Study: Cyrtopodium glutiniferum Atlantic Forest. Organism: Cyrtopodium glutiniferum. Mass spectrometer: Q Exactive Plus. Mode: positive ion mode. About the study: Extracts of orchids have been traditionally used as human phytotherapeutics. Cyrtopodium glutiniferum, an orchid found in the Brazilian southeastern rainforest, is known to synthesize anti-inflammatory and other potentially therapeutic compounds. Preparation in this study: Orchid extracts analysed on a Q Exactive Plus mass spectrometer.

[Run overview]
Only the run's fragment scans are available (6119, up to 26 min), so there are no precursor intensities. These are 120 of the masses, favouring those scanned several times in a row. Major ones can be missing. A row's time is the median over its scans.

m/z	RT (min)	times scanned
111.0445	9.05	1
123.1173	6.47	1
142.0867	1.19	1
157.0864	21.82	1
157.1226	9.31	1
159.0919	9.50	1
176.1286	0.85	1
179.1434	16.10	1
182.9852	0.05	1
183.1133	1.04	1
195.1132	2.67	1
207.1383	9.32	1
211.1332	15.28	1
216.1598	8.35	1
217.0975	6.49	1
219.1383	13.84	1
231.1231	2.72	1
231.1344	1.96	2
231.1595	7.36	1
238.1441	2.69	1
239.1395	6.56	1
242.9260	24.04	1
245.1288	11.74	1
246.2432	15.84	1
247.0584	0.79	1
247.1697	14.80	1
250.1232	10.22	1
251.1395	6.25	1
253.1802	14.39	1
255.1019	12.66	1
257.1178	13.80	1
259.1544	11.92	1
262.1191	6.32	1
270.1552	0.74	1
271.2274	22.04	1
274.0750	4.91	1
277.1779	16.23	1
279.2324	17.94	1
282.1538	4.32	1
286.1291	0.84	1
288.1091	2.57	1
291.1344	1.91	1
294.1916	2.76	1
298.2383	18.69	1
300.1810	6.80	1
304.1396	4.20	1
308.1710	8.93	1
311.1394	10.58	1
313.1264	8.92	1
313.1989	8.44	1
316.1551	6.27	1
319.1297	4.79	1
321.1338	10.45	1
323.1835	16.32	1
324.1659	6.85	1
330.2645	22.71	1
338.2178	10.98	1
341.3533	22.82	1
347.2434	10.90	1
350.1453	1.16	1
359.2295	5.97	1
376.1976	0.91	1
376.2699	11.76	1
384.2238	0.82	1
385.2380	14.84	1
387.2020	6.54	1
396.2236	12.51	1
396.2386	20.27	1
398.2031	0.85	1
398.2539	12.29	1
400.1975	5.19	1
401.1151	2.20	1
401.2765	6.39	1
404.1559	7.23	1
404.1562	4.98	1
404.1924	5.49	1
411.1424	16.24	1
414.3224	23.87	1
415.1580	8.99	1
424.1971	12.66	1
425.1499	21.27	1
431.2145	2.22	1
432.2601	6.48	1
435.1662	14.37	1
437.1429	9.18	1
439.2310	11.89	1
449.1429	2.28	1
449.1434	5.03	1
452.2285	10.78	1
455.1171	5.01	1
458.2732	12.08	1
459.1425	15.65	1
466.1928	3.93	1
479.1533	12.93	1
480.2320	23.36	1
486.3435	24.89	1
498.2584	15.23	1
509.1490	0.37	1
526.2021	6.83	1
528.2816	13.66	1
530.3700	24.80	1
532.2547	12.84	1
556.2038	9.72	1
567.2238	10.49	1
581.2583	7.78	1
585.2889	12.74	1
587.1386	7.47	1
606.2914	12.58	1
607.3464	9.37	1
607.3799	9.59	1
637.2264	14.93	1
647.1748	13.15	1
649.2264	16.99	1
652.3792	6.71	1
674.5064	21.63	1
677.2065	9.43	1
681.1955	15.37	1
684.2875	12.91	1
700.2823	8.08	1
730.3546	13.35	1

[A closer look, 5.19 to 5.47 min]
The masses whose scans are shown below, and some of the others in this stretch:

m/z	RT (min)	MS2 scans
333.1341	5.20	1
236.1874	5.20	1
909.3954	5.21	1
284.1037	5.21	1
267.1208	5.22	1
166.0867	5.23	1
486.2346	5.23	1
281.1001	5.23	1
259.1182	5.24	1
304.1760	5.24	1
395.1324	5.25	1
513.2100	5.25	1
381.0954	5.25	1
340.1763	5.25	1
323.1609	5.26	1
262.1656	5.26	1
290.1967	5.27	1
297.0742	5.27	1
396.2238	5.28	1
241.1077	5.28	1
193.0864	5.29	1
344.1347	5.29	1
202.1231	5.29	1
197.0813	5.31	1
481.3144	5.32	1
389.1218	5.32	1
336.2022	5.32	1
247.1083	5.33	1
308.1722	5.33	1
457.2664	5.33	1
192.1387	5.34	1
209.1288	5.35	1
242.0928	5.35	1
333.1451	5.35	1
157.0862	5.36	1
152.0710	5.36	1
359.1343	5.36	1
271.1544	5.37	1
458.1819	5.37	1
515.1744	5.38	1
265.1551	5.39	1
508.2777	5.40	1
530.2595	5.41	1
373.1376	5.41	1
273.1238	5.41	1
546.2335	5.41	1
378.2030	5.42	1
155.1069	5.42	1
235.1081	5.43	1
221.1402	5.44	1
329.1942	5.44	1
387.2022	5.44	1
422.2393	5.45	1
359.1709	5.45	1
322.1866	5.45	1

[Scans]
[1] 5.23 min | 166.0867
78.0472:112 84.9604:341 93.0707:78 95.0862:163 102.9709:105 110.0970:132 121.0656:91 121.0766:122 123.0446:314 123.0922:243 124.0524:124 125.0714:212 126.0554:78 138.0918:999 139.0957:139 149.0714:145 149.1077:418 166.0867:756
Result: Ion formula probably C9H12NO2+.
Fragment ions:
- 166.0867: C9H12NO2+ precursor
- 138.0918: C8H12NO+ (CO lost)
- 126.0554: C6H8NO2+ (C3H4 lost)
- 124.0524: C7H8O2+•
- 123.0446: C7H7O2+ (C2H5N lost)
- 121.0656: C8H9O+ (CH3NO lost)
- 110.0970: C7H12N+ (C2O2 lost)
- 95.0862: C7H11+ (C2HNO2 lost)
- 93.0707: C7H9+ (C2H3NO2 lost)
- 78.0472: C6H6+•

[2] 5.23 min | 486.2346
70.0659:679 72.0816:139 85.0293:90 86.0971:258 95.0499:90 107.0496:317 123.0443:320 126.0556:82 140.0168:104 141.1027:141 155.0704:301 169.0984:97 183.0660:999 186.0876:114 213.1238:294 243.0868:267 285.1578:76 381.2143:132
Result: Fragments with one fitting formula: 169.0984 C8H13N2O2+, 141.1027 C7H13N2O+, 126.0556 C6H8NO2+, 123.0443 C7H7O2+, 107.0496 C7H7O+, 95.0499 C6H7O+, 86.0971 C5H12N+, 85.0293 C4H5O2+, 72.0816 C4H10N+, 70.0659 C4H8N+. Commonly read as 86.0971 (leucine or isoleucine immonium), 70.0659 (proline immonium), though other structures fit. Formula: undetermined. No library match.

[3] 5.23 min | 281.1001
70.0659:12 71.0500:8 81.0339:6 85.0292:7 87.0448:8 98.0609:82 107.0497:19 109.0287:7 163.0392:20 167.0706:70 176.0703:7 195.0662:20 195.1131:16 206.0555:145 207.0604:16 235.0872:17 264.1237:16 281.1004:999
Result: Likely formula C12H18O6 ([M+Na]+, ion C12H18NaO6+). A better scan would help confirm this.
Fragment ions:
- 281.1004: C12H18NaO6+ precursor
- 206.0555: C9H11NaO4+•
- 195.0662: C10H11O4+
- 167.0706: C9H11O3+
- 163.0392: C9H7O3+
- 109.0287: C6H5O2+
- 107.0497: C7H7O+
- 87.0448: C4H7O2+
- 85.0292: C4H5O2+
- 81.0339: C5H5O+
- 71.0500: C4H7O+
Ranked candidates for C12H18O6 [M+Na]+:
- 3-[4-(hydroxymethyl)-2,6-dimethoxyphenoxy]propane-1,2-diol, COc1cc(CO)cc(OC)c1OCC(O)CO: 18%
- 3-(3,4,5-trimethoxyphenoxy)propane-1,2-diol, COc1cc(OCC(O)CO)cc(OC)c1OC: 11%
- COc1cc(CO)cc(OC)c1OC(CO)CO (in silico): 6%
- other: 65%

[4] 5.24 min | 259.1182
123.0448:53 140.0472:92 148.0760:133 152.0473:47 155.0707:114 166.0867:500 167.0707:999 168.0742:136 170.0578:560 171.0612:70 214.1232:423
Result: Comes out with scan 3, and together they fit one molecule, C12H18O6, as [M+Na]+ there and [M+H]+ here. The ion is then C12H19O6+.
Fragment ions:
- 170.0578: C8H10O4+•
- 167.0707: C9H11O3+ (C3H8O3 lost)
- 155.0707: C8H11O3+
- 123.0448: C7H7O2+

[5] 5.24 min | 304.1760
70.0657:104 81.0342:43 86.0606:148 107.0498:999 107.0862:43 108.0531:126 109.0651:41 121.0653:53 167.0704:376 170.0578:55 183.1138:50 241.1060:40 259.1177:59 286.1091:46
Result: Ion formula probably C14H26NO6+.
Fragment ions:
- 167.0704: C9H11O3+
- 121.0653: C8H9O+
- 109.0651: C7H9O+
- 107.0862: C8H11+
- 107.0498: C7H7O+
- 86.0606: C4H8NO+
- 81.0342: C5H5O+
- 70.0657: C4H8N+

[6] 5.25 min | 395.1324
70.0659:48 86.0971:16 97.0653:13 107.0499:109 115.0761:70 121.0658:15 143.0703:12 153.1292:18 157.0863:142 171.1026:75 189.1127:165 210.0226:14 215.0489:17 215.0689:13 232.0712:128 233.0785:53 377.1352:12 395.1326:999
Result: Ion formula probably C15H19N6O7+. Another ion of the same compound would help confirm this.
Fragment ions:
- 395.1326: C15H19N6O7+ precursor
- 215.0689: C9H7N6O+
- 171.1026: C9H15O3+
- 157.0863: C8H13O3+
- 143.0703: C7H11O3+
- 121.0658: C8H9O+
- 115.0761: C6H11O2+
- 107.0499: C7H7O+
- 97.0653: C6H9O+
- 86.0971: C5H12N+
- 70.0659: C4H8N+

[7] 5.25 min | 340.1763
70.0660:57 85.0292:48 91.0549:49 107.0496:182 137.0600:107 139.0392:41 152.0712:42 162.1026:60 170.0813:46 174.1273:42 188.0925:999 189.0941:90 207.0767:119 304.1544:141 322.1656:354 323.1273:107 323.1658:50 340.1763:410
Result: Likely formula C17H25NO6 ([M+H]+, ion C17H26NO6+).
Fragment ions:
- 340.1763: C17H26NO6+ precursor
- 188.0925: C8H14NO4+
- 170.0813: C8H12NO3+
- 152.0712: C8H10NO2+
- 139.0392: C7H7O3+
- 137.0600: C8H9O2+
- 107.0496: C7H7O+
- 91.0549: C7H7+
- 85.0292: C4H5O2+
- 70.0660: C4H8N+

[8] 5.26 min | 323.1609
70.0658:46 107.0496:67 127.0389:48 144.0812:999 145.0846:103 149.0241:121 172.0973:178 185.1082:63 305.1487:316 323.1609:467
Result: Likely formula C16H22N2O5 ([M+H]+, ion C16H23N2O5+).
Fragment ions:
- 323.1609: C16H23N2O5+ precursor
- 185.1082: C12H13N2+
- 172.0973: C8H14NO3+
- 149.0241: C8H5O3+
- 144.0812: C10H10N+
- 127.0389: C6H7O3+
- 107.0496: C7H7O+
- 70.0658: C4H8N+

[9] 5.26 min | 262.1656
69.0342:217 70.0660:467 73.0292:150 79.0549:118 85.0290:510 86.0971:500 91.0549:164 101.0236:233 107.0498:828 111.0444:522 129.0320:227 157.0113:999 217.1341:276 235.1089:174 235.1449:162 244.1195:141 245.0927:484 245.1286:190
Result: Likely formula C12H23NO5 ([M+H]+, ion C12H24NO5+). A better scan would help confirm this.
Fragment ions:
- 111.0444: C6H7O2+
- 107.0498: C7H7O+
- 101.0236: C4H5O3+
- 91.0549: C7H7+
- 86.0971: C5H12N+
- 85.0290: C4H5O2+
- 79.0549: C6H7+
- 73.0292: C3H5O2+
- 70.0660: C4H8N+
- 69.0342: C4H5O+

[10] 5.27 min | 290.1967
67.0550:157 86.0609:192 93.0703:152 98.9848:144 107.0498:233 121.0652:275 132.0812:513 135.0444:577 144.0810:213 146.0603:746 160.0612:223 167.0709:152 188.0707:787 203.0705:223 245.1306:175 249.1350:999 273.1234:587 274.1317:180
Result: Ion formula probably C14H28NO5+.
Fragment ions:
- 160.0612: C6H10NO4+
- 146.0603: C9H8NO+
- 144.0810: C10H10N+
- 135.0444: C8H7O2+
- 132.0812: C9H10N+
- 121.0652: C8H9O+
- 107.0498: C7H7O+
- 93.0703: C7H9+
- 86.0609: C4H8NO+
- 67.0550: C5H7+

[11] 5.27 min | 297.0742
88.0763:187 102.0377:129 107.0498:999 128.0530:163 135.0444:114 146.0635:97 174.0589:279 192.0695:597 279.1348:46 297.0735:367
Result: Comes out with scan 3, and the two masses fit one molecule, C12H18O6, as [M+Na]+ there and [M+K]+ here. The ion is then C12H18KO6+.

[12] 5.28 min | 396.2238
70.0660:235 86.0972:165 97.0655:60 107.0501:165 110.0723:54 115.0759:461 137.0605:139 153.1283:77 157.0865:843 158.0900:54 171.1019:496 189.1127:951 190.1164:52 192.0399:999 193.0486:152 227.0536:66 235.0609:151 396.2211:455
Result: Fragments with one fitting formula: 157.0865 C8H13O3+, 153.1283 C10H17O+, 137.0605 C8H9O2+, 115.0759 C6H11O2+, 110.0723 C5H8N3+, 107.0501 C7H7O+, 97.0655 C6H9O+, 86.0972 C5H12N+, 70.0660 C4H8N+. Commonly read as 86.0972 (leucine or isoleucine immonium), 70.0660 (proline immonium), though other structures fit. Formula: undetermined. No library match.

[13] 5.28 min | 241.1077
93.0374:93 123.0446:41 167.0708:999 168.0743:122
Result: Likely formula C12H16O5 ([M+H]+, ion C12H17O5+).
Fragment ions:
- 167.0708: C9H11O3+ (C3H6O2 lost)
- 123.0446: C7H7O2+

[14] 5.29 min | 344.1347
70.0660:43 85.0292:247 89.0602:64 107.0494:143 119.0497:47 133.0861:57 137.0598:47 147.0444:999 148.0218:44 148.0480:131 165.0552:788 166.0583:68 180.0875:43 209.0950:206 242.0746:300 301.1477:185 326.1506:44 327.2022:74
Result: Likely formula C15H18O8 ([M+NH4]+, ion C15H22NO8+).
Fragment ions:
- 180.0875: C6H14NO5+
- 165.0552: C9H9O3+
- 147.0444: C9H7O2+
- 137.0598: C8H9O2+
- 133.0861: C6H13O3+
- 119.0497: C8H7O+
- 107.0494: C7H7O+
- 89.0602: C4H9O2+
- 85.0292: C4H5O2+

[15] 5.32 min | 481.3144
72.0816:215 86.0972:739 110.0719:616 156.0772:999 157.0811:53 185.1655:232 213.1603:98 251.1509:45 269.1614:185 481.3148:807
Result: Likely formula C23H40N6O5 ([M+H]+, ion C23H41N6O5+). Likely class: Polypeptides.
Fragment ions:
- 481.3148: C23H41N6O5+ precursor
- 269.1614: C12H21N4O3+
- 251.1509: C12H19N4O2+
- 213.1603: C11H21N2O2+
- 185.1655: C10H21N2O+
- 156.0772: C6H10N3O2+
- 110.0719: C5H8N3+
- 86.0972: C5H12N+
- 72.0816: C4H10N+

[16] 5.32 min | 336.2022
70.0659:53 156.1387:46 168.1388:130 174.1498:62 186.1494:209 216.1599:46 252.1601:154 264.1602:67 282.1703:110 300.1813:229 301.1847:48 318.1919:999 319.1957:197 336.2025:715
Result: Likely formula C15H29NO7 ([M+H]+, ion C15H30NO7+).
Fragment ions:
- 336.2025: C15H30NO7+ precursor
- 318.1919: C15H28NO6+ (H2O lost)
- 300.1813: C15H26NO5+ (2 H2O lost)
- 264.1602: C15H22NO3+
- 252.1601: C14H22NO3+
- 216.1599: C11H22NO3+
- 186.1494: C10H20NO2+
- 174.1498: C9H20NO2+
- 168.1388: C10H18NO+
- 156.1387: C9H18NO+
- 70.0659: C4H8N+

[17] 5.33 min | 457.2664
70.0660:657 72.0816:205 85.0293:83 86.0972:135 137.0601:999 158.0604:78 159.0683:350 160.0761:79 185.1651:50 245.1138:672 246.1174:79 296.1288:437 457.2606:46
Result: Likely formula C21H36N4O7 ([M+H]+, ion C21H37N4O7+).
Fragment ions:
- 296.1288: C18H18NO3+
- 245.1138: C10H17N2O5+
- 185.1651: C10H21N2O+
- 160.0761: C10H10NO+
- 158.0604: C10H8NO+
- 137.0601: C8H9O2+
- 86.0972: C5H12N+
- 85.0293: C4H5O2+
- 72.0816: C4H10N+
- 70.0660: C4H8N+

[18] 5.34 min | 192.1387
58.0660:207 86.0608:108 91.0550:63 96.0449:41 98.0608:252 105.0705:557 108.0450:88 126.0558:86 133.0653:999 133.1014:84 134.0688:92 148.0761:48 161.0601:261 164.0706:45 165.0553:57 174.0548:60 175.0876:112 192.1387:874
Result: Ion formula C12H18NO+; adduct and structure open.
Fragment ions:
- 192.1387: C12H18NO+ precursor
- 148.0761: C9H10NO+ (C3H8 lost)
- 133.1014: C10H13+ (C2H5NO lost)
- 133.0653: C9H9O+ (C3H9N lost)
- 108.0450: C6H6NO+ (C6H12 lost)
- 105.0705: C8H9+ (C4H9NO lost)
- 98.0608: C5H8NO+ (C7H10 lost)
- 96.0449: C5H6NO+ (C7H12 lost)
- 91.0550: C7H7+
- 86.0608: C4H8NO+
- 58.0660: C3H8N+

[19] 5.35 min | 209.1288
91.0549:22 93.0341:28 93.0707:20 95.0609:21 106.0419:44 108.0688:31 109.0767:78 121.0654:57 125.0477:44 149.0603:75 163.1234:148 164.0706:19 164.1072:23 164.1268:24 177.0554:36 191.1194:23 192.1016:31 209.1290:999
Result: Ion formula C11H17N2O2+; adduct and structure open.
Fragment ions:
- 209.1290: C11H17N2O2+ precursor
- 191.1194: C11H15N2O+ (H2O lost)
- 164.1072: C10H14NO+ (CH3NO lost)
- 164.0706: C9H10NO2+ (C2H7N lost)
- 163.1234: C10H15N2+ (CH2O2 lost)
- 149.0603: C9H9O2+ (C2H8N2 lost)
- 125.0477: C6H7NO2+•
- 121.0654: C8H9O+ (C3H8N2O lost)
- 109.0767: C6H9N2+
- 108.0688: C6H8N2+•
- 106.0419: C7H6O+•
- 95.0609: C5H7N2+
- 93.0707: C7H9+
- 93.0341: C6H5O+
- 91.0549: C7H7+

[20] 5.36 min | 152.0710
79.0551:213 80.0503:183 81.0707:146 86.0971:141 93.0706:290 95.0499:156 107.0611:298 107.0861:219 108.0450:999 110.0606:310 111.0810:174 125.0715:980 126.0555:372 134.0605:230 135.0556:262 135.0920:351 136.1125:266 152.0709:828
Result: Ion formula C8H10NO2+; adduct and structure open.
Fragment ions:
- 152.0709: C8H10NO2+ precursor
- 134.0605: C8H8NO+ (H2O lost)
- 126.0555: C6H8NO2+ (C2H2 lost)
- 110.0606: C6H8NO+ (C2H2O lost)
- 108.0450: C6H6NO+ (C2H4O lost)
- 95.0499: C6H7O+ (C2H3NO lost)
- 93.0706: C7H9+ (CHNO2 lost)
- 81.0707: C6H9+ (C2HNO2 lost)
- 80.0503: C5H6N+ (C3H4O2 lost)
- 79.0551: C6H7+ (C2H3NO2 lost)

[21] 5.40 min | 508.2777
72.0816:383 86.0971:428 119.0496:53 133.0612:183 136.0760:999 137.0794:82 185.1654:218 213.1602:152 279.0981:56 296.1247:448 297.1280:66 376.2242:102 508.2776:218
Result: Likely formula C24H37N5O7 ([M+H]+, ion C24H38N5O7+). Likely class: Polypeptides.
Fragment ions:
- 508.2776: C24H38N5O7+ precursor
- 376.2242: C20H30N3O4+
- 213.1602: C11H21N2O2+
- 185.1654: C10H21N2O+
- 136.0760: C8H10NO+
- 133.0612: C4H9N2O3+
- 119.0496: C8H7O+
- 86.0971: C5H12N+
- 72.0816: C4H10N+

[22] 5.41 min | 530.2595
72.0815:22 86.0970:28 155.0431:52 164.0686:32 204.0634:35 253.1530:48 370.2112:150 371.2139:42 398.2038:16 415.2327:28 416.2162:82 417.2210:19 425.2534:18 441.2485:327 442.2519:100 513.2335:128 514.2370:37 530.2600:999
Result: Comes out with scan 21, and the two masses fit one molecule, C24H37N5O7, as [M+H]+ there and [M+Na]+ here. So this ion is probably C24H37N5NaO7+.
Fragment ions:
- 530.2600: C24H37N5NaO7+ precursor
- 513.2335: C24H34N4NaO7+ (NH3 lost)
- 441.2485: C22H34N4NaO4+ (C2H3NO3 lost)
- 425.2534: C22H34N4NaO3+
- 416.2162: C17H30N5O7+
- 415.2327: C20H32N4NaO4+
- 398.2038: C15H29N5NaO6+
- 164.0686: C7H11NNaO2+
- 155.0431: C4H8N2NaO3+
- 86.0970: C5H12N+
- 72.0815: C4H10N+

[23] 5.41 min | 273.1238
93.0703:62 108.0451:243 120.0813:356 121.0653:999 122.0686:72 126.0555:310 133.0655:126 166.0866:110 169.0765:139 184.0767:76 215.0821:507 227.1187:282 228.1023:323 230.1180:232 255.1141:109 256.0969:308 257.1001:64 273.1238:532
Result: Ion formula C15H17N2O3+; adduct and structure open.
Fragment ions:
- 273.1238: C15H17N2O3+ precursor
- 255.1141: C15H15N2O2+ (H2O lost)
- 230.1180: C14H16NO2+ (HNCO lost)
- 228.1023: C14H14NO2+ (CH3NO lost)
- 227.1187: C14H15N2O+ (CH2O2 lost)
- 215.0821: C12H11N2O2+ (C3H6O lost)
- 184.0767: C12H10NO+ (C3H7NO2 lost)
- 169.0765: C11H9N2+
- 166.0866: C9H12NO2+
- 133.0655: C9H9O+
- 126.0555: C6H8NO2+
- 121.0653: C8H9O+
- 120.0813: C8H10N+
- 108.0451: C6H6NO+
- 93.0703: C7H9+

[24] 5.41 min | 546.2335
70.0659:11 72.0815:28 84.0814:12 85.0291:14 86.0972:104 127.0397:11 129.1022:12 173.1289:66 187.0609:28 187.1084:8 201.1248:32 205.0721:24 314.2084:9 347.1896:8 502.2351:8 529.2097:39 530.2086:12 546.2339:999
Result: Appears at about the same time as scan 21, and the two masses fit one molecule, C24H37N5O7, as [M+H]+ there and [M+K]+ here. The ion is then C24H37KN5O7+.
Fragment ions:
- 546.2339: C24H37KN5O7+ precursor
- 529.2097: C24H34KN4O7+ (NH3 lost)
- 314.2084: C15H28N3O4+
- 205.0721: C8H13O6+
- 201.1248: C9H17N2O3+
- 187.1084: C8H15N2O3+
- 173.1289: C8H17N2O2+
- 129.1022: C6H13N2O+
- 86.0972: C5H12N+
- 85.0291: C4H5O2+
- 84.0814: C5H10N+
- 72.0815: C4H10N+
- 70.0659: C4H8N+

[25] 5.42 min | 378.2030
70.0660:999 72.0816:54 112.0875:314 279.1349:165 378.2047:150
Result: Likely formula C19H27N3O5 ([M+H]+, ion C19H28N3O5+). Likely class: Carboxylic acids and derivatives.
Fragment ions:
- 378.2047: C19H28N3O5+ precursor
- 279.1349: C14H19N2O4+ (C5H9NO lost)
- 112.0875: C5H10N3+
- 72.0816: C4H10N+
- 70.0660: C4H8N+
Ranked candidates for C19H27N3O5 [M+H]+:
- Val-Pro-Tyr, CC(C)C(N)C(=O)N1CCCC1C(=O)NC(Cc1ccc(O)cc1)C(=O)O: 51%
- other: 49%

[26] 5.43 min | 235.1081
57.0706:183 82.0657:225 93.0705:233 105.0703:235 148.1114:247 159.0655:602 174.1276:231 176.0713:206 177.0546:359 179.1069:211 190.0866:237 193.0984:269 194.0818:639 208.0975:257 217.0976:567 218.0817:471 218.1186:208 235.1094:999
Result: Ion formula C12H15N2O3+; adduct and structure open.
Fragment ions:
- 235.1094: C12H15N2O3+ precursor
- 218.0817: C12H12NO3+ (NH3 lost)
- 217.0976: C12H13N2O2+ (H2O lost)
- 208.0975: C11H14NO3+ (HCN lost)
- 194.0818: C10H12NO3+ (C2H3N lost)
- 193.0984: C10H13N2O2+ (C2H2O lost)
- 190.0866: C11H12NO2+ (CH3NO lost)
- 179.1069: C11H15O2+ (CN2O lost)
- 176.0713: C10H10NO2+ (C2H5NO lost)
- 105.0703: C8H9+
- 93.0705: C7H9+
- 82.0657: C5H8N+
- 57.0706: C4H9+

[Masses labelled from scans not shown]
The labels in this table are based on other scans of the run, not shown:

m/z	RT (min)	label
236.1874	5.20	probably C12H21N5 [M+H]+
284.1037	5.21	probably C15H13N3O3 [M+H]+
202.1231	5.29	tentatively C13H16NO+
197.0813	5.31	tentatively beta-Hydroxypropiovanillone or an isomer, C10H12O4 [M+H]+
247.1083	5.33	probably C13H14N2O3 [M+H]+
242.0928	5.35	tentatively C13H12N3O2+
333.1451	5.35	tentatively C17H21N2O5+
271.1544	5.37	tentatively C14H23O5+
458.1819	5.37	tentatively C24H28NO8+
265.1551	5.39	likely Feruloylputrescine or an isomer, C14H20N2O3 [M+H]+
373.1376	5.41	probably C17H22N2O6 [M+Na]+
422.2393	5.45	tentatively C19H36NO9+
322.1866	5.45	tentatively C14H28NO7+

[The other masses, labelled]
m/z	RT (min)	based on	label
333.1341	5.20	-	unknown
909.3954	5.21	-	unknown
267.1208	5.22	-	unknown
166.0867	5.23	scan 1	tentatively C9H12NO2+
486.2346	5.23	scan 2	unknown
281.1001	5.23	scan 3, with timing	probably [M+Na]+ of the molecule that gives 259.1182 (C12H18O6)
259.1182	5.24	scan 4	probably C12H18O6 [M+H]+
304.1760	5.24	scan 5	tentatively C14H26NO6+
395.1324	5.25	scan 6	tentatively C15H19N6O7+
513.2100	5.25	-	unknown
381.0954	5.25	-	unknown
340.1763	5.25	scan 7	probably C17H25NO6 [M+H]+
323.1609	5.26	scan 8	probably C16H22N2O5 [M+H]+
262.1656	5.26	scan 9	probably C12H23NO5 [M+H]+
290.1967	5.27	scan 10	tentatively C14H28NO5+
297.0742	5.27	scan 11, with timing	probably [M+K]+ of the molecule that gives 259.1182 (C12H18O6)
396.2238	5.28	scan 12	unknown
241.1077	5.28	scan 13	probably C12H16O5 [M+H]+
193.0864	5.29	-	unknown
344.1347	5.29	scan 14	probably C15H18O8 [M+NH4]+
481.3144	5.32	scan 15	probably C23H40N6O5 [M+H]+
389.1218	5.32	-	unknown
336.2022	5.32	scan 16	probably C15H29NO7 [M+H]+
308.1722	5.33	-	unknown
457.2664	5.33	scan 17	probably C21H36N4O7 [M+H]+
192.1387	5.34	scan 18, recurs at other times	C12H18NO+ (perhaps background, or a peak's tail)
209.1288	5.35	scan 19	C11H17N2O2+
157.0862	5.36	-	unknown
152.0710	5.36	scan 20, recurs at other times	C8H10NO2+ (perhaps background, or a peak's tail)
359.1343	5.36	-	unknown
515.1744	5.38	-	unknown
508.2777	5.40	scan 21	probably C24H37N5O7 [M+H]+
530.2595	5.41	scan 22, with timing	probably [M+Na]+ of the molecule that gives 508.2777 (C24H37N5O7)
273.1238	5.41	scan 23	C15H17N2O3+
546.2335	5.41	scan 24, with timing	probably [M+K]+ of the molecule that gives 508.2777 (C24H37N5O7)
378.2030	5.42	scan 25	probably C19H27N3O5 [M+H]+
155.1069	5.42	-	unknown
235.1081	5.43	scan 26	C12H15N2O3+
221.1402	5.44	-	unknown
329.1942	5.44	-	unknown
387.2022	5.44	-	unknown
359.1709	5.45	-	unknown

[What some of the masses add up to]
- At 5.24 min, 3 masses probably come from one molecule, C12H18O6: 259.1182 [M+H]+, 281.1001 [M+Na]+ and 297.0742 [M+K]+.
- At 5.40 min, 3 masses probably come from one molecule, C24H37N5O7: 508.2777 [M+H]+, 530.2595 [M+Na]+ and 546.2335 [M+K]+.